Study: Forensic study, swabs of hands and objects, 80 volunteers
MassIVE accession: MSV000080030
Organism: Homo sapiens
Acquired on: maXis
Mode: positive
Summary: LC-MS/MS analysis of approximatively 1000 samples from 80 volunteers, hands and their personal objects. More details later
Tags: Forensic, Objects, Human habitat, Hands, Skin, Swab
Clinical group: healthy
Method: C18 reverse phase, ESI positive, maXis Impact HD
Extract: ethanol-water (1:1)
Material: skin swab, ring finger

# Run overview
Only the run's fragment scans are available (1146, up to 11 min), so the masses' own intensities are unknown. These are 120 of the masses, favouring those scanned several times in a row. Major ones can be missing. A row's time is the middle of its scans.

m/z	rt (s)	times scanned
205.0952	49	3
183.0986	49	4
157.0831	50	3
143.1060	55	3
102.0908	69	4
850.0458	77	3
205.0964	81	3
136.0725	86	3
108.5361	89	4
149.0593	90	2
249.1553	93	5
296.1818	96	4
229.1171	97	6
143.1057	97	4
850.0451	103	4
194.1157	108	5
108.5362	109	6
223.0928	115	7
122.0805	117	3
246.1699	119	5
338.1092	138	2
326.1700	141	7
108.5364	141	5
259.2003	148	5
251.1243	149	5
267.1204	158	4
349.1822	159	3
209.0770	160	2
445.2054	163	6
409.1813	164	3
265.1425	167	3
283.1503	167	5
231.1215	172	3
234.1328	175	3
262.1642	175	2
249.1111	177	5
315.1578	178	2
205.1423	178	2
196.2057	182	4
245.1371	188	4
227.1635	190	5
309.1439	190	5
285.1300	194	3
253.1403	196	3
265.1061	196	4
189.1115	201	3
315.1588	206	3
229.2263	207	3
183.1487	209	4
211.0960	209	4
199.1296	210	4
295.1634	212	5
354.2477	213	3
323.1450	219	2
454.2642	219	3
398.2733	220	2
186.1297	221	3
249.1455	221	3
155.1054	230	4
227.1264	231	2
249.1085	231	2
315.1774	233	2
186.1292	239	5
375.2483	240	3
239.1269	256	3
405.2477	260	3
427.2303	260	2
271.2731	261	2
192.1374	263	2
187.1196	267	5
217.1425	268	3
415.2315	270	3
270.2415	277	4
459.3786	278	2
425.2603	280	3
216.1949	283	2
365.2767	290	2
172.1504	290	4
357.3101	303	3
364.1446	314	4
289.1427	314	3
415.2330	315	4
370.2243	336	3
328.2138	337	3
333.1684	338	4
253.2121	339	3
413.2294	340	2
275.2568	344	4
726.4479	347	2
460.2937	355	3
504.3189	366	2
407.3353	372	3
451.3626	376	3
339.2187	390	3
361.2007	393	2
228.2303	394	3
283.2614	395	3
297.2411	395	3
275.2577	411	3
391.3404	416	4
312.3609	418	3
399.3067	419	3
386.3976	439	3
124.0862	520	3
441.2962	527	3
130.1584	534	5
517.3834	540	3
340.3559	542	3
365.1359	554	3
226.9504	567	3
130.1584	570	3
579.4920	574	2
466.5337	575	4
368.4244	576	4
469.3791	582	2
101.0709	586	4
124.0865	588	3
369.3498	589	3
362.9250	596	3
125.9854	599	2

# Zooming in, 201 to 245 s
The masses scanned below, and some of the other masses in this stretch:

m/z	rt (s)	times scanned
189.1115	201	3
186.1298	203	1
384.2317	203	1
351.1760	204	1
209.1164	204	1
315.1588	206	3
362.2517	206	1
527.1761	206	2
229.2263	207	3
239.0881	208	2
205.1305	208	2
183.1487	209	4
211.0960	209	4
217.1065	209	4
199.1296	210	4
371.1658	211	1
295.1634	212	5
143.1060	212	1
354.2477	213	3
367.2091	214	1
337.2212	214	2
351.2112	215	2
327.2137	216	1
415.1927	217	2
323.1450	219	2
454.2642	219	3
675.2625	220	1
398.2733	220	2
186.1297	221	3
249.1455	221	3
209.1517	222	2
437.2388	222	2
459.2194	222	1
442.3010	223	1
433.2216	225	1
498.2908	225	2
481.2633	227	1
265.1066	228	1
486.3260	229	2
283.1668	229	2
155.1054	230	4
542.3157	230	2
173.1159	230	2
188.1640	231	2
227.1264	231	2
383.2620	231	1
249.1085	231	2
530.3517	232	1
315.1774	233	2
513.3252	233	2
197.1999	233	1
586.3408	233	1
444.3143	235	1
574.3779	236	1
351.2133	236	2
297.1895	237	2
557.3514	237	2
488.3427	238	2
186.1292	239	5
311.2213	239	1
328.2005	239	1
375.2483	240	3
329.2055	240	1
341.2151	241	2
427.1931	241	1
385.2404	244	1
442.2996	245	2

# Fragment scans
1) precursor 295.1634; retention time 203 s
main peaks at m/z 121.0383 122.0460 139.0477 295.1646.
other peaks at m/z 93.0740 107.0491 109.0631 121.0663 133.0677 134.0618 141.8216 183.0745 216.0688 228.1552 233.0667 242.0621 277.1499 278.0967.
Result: Ion formula probably C15H23N2O4+. A better scan would help confirm this.

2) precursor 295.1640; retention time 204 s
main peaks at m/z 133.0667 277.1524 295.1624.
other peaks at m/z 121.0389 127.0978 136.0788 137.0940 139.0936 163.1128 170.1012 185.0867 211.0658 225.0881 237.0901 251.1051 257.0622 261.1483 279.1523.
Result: Ion formula probably C15H23N2O4+. A better scan would help confirm this.

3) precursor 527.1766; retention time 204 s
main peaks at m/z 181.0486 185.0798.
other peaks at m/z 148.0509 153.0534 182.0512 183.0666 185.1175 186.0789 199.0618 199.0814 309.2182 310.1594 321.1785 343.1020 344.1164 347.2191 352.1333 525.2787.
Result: Ion formula probably C24H31O13+.
Assigned peaks:
153.0534 = C8H9O3+
181.0486 = C9H9O4+
185.0798 = C9H13O4+
185.1175 = C10H17O3+
199.0814 = C6H15O7+
343.1020 = C15H19O9+ (loss of C9H12O4)

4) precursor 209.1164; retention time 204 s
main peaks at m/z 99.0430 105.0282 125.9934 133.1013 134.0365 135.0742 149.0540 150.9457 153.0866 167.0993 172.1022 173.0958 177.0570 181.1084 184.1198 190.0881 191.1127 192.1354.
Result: Ion formula probably C12H17O3+. This ion alone may not settle the call. Much of the strong signal is not assigned to this ion.

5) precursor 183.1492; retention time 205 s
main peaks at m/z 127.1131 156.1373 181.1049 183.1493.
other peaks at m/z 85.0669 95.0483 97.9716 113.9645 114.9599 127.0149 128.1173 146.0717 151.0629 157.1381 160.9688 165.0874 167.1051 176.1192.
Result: Ion formula probably C10H19N2O+.
Assigned peaks:
95.0483 = C6H7O+ (loss of C4H12N2)
156.1373 = C9H18NO+ (loss of HCN)
183.1493 = C10H19N2O+ precursor

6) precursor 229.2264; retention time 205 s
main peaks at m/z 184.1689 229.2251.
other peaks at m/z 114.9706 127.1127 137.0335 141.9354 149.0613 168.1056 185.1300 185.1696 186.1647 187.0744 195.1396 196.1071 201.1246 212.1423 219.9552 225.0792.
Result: Ion formula probably C13H29N2O+.
Ranked candidates for C13H28N2O [M+H]+:
N-[3-(dimethylamino)propyl]octanamide, CCCCCCCC(=O)NCCCN(C)C 0.08
N-[2-(dimethylamino)ethyl]nonanamide, CCCCCCCCC(=O)NCCN(C)C 0.04
something else 0.88
Assigned peaks:
184.1689 = C11H22NO+ (loss of C2H7N)
229.2251 = C13H29N2O+ precursor

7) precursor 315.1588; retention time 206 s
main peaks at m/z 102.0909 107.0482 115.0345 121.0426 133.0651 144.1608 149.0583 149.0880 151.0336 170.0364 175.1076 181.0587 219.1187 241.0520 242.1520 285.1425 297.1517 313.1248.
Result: C19H23O4+; most likely C19H22O4 as [M+H]+. No structure assigned. Much of the strong signal is not assigned to this ion.

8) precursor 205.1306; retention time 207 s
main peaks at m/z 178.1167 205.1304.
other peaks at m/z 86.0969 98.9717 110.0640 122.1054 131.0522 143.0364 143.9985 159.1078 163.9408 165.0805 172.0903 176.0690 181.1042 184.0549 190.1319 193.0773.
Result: Ion formula C10H18N2NaO+; adduct and structure open. This ion alone may not settle the call.

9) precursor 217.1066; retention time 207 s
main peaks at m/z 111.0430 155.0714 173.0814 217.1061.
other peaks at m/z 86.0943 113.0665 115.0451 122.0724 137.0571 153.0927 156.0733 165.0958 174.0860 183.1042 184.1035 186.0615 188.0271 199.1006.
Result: Ion formula probably C9H14N4NaO+. A better scan would help confirm this.

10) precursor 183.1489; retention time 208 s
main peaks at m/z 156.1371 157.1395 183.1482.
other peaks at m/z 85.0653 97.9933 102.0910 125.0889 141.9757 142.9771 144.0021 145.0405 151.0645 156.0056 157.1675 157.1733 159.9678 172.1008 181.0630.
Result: C10H19N2O+; most likely C10H18N2O as [M+H]+. No structure assigned. A better scan would help confirm this.
Assigned peaks:
156.1371 = C9H18NO+ (loss of HCN)
183.1482 = C10H19N2O+ precursor

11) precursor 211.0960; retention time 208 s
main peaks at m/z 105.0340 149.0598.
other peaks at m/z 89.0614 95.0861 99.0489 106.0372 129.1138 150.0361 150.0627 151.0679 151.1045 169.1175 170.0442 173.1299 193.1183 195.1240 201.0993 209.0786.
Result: C11H15O4+; most likely C11H14O4 as [M+H]+. No structure assigned. A better scan would help confirm this.
Ranked candidates for C11H14O4 [M+H]+:
2-(2-Hydroxyethoxy)ethyl benzoate, O=C(OCCOCCO)c1ccccc1 0.36
something else 0.64
Assigned peaks:
105.0340 = C7H5O+ (loss of C4H10O3)
149.0598 = C9H9O2+ (loss of C2H6O2)

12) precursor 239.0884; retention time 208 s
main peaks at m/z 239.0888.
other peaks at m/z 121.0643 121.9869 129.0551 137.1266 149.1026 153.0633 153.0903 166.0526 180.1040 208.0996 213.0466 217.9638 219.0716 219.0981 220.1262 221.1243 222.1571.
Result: Ion formula probably C10H16NaO5+. This ion alone may not settle the call.

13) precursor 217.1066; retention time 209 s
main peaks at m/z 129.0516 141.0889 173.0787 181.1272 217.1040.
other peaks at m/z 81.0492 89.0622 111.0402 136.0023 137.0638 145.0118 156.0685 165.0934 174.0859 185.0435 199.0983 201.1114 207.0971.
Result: Ion formula probably C9H14N4NaO+. A better scan would help confirm this. Much of the strong signal is not assigned to this ion.

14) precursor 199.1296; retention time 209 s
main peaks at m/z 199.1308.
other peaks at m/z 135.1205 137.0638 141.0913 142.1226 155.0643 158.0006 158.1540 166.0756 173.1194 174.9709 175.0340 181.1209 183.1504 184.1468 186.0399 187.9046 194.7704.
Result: By mass alone: 142.1226 C8H16NO+.

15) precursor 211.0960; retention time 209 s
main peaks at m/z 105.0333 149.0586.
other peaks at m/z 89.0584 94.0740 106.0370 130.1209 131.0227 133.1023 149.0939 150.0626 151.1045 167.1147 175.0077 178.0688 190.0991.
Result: C11H15O4+; most likely C11H14O4 as [M+H]+. No structure assigned. A better scan would help confirm this.
Ranked candidates for C11H14O4 [M+H]+:
2-(2-Hydroxyethoxy)ethyl benzoate, O=C(OCCOCCO)c1ccccc1 0.31
2-(methoxymethoxy)ethyl benzoate, COCOCCOC(=O)c1ccccc1 0.05
something else 0.64
Assigned peaks:
105.0333 = C7H5O+ (loss of C4H10O3)
149.0586 = C9H9O2+ (loss of C2H6O2)

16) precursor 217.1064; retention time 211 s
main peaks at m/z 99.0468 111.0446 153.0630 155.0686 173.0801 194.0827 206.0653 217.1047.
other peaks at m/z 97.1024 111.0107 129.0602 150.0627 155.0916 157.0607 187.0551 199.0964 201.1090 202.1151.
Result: Ion formula probably C10H17O5+. Much of the strong signal is not assigned to this ion.

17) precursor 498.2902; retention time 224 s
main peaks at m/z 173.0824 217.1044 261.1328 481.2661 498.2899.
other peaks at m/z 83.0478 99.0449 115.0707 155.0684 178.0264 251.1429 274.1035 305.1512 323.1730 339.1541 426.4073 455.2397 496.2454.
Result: Losses from the precursor: NH3 to 481.2661. By mass alone: 99.0449 C5H7O2+.

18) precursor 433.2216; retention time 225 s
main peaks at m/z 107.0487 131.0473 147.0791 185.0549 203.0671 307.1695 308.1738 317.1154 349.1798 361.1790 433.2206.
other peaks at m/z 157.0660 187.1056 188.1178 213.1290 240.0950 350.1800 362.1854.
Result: C24H33O7+; most likely C24H32O7 as [M+H]+. No structure assigned.

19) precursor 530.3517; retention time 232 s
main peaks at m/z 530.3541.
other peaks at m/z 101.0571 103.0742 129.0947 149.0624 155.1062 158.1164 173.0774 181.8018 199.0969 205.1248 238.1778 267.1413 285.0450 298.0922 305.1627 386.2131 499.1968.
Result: Ion formula probably C24H52NO11+. This ion alone may not settle the call.

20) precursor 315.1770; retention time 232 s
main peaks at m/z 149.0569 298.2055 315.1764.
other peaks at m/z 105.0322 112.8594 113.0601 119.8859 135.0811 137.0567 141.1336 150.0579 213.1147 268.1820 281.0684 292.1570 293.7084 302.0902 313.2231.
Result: Ion formula probably C14H28NaO6+.

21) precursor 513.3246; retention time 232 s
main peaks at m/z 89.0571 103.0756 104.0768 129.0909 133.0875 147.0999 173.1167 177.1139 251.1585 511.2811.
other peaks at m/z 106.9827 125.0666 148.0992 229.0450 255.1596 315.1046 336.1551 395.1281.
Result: Ion formula probably C24H49O11+. A better scan would help confirm this. Much of the strong signal is not assigned to this ion.

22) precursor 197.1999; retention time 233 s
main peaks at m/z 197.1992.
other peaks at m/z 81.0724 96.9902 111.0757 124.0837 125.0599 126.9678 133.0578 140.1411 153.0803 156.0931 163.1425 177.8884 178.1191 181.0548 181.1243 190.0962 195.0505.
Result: No confident match or formula.

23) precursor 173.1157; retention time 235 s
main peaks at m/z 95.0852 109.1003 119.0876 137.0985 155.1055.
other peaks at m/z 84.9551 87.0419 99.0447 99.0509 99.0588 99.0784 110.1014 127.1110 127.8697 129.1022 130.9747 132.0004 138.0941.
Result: Losses from the precursor: H2O to 155.1055, CH2O2 + H2O to 109.1003. Formula candidates: C9H17O3+, score 0.85. Top candidate: [M+H]+ of C9H16O3. Assuming C9H17O3+: peaks explained: 155.1055 C9H15O2+, 127.1110 C8H15O+, 109.1003 C8H13+, 99.0447 C5H7O2+, 95.0852 C7H11+.

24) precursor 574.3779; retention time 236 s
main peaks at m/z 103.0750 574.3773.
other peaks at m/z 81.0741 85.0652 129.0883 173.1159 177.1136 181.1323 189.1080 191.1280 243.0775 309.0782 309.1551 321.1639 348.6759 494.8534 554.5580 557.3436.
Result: Ion formula probably C26H56NO12+.

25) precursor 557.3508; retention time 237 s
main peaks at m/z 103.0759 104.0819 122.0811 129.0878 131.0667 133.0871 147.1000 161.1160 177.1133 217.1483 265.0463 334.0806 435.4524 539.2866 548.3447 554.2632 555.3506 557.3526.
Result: Ion formula probably C26H53O12+. Much of the strong signal is not assigned to this ion.

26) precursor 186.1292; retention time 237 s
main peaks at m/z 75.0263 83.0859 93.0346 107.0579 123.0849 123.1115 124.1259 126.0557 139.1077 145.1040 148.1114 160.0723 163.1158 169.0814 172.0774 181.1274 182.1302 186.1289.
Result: Unknown.

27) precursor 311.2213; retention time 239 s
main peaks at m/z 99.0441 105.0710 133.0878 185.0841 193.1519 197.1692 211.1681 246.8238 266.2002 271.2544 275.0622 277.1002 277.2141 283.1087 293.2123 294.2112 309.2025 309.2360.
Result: Ion formula probably C18H31O4+. Much of the strong signal is not assigned to this ion.

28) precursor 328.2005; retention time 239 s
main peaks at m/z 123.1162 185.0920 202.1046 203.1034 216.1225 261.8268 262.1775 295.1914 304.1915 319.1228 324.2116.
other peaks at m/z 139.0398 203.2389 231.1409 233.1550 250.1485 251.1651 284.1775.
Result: By mass alone: 123.1162 C9H15+.

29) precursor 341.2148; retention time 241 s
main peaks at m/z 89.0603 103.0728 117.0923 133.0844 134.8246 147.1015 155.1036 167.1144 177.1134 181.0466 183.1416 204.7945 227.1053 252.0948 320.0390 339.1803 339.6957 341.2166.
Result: Ion formula C15H33O8+; adduct and structure open. A better scan would help confirm this. Much of the strong signal is not assigned to this ion.

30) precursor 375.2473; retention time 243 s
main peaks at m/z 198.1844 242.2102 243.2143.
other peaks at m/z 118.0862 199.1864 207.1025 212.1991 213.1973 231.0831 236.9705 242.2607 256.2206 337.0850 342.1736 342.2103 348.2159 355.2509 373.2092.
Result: Ion formula probably C18H35N2O6+. Likely class: Carboxylic acids and derivatives.
Ranked candidates for C18H34N2O6 [M+H]+:
CCCCCCCCCC(=O)NCCN(CCOCC(=O)O)CC(=O)O 0.38
CCCCCCCCCC(=O)NCC[N+](CC[O-])(CC(=O)O)CC(=O)O 0.06
CCCCCCCCCC(=O)NCC[N+](CCO)(CC(=O)[O-])CC(=O)O 0.04
something else 0.52
Assigned peaks:
118.0862 = C5H12NO2+
198.1844 = C12H24NO+ (loss of C6H11NO5)
212.1991 = C13H26NO+ (loss of C5H9NO5)
242.2102 = C14H28NO2+ (loss of C4H7NO4)

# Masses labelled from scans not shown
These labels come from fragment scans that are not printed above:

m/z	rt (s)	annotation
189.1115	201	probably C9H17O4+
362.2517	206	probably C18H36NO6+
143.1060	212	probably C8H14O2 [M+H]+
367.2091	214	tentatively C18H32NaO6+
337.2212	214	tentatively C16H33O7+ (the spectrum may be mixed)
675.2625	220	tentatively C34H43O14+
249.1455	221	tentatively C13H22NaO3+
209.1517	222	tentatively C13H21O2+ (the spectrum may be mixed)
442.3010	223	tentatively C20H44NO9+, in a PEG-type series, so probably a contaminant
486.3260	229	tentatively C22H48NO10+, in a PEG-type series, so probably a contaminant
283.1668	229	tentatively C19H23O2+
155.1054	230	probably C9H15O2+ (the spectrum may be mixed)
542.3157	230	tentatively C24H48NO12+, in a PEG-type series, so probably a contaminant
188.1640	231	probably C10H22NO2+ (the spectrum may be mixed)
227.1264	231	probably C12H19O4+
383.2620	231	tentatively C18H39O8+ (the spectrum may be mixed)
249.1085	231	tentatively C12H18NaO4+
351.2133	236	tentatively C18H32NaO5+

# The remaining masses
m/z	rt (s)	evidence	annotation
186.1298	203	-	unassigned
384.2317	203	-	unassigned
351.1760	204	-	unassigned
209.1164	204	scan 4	tentatively C12H17O3+ (the spectrum may be mixed)
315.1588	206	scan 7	probably C19H22O4 [M+H]+ (the spectrum may be mixed)
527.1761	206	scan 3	tentatively C24H31O13+
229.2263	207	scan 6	tentatively C13H29N2O+
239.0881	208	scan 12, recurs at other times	tentatively C10H16NaO5+ (perhaps background, or a peak's tail)
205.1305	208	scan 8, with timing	probably [M+Na]+ of the molecule that gives 183.1487 (C10H18N2O)
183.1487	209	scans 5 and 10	probably C10H18N2O [M+H]+
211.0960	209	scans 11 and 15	probably C11H14O4 [M+H]+
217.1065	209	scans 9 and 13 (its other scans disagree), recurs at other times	tentatively C9H14N4NaO+ (perhaps background, or a peak's tail)
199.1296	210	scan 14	unassigned
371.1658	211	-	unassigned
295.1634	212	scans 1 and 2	tentatively C15H23N2O4+
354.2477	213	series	probably an ethoxylated polymer, one of a series with steps of C2H4O
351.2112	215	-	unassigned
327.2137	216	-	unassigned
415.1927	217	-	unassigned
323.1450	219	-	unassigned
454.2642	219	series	probably an ethoxylated polymer, one of a series with steps of C2H4O
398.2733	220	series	probably an ethoxylated polymer, one of a series with steps of C2H4O
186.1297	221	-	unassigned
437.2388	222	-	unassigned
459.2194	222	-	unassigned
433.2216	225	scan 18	probably C24H32O7 [M+H]+
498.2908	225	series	probably an ethoxylated polymer, one of a series with steps of C2H4O
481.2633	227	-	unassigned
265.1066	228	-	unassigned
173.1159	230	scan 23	unassigned
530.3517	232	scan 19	tentatively C24H52NO11+, in a PEG-type series, so probably a contaminant
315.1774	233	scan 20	tentatively C14H28NaO6+
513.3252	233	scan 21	tentatively C24H49O11+ (the spectrum may be mixed)
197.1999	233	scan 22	unassigned
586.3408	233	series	probably an ethoxylated polymer, one of a series with steps of C2H4O
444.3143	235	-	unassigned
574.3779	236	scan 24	tentatively C26H56NO12+, in a PEG-type series, so probably a contaminant
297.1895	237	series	probably an ethoxylated polymer, one of a series with steps of C2H4O
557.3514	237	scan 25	tentatively C26H53O12+ (the spectrum may be mixed)
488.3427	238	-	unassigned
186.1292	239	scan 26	unassigned
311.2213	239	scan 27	tentatively C18H31O4+ (the spectrum may be mixed)
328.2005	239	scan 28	unassigned
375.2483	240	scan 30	tentatively C18H35N2O6+
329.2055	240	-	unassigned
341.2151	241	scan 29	probably C15H33O8+ (the spectrum may be mixed), in a PEG-type series, so probably a contaminant
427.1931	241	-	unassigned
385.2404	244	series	probably an ethoxylated polymer, one of a series with steps of C2H4O
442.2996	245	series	probably an ethoxylated polymer, one of a series with steps of C2H4O

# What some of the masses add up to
- At 209 s, 2 masses probably come from one molecule, C10H18N2O: 183.1487 [M+H]+ and 205.1305 [M+Na]+.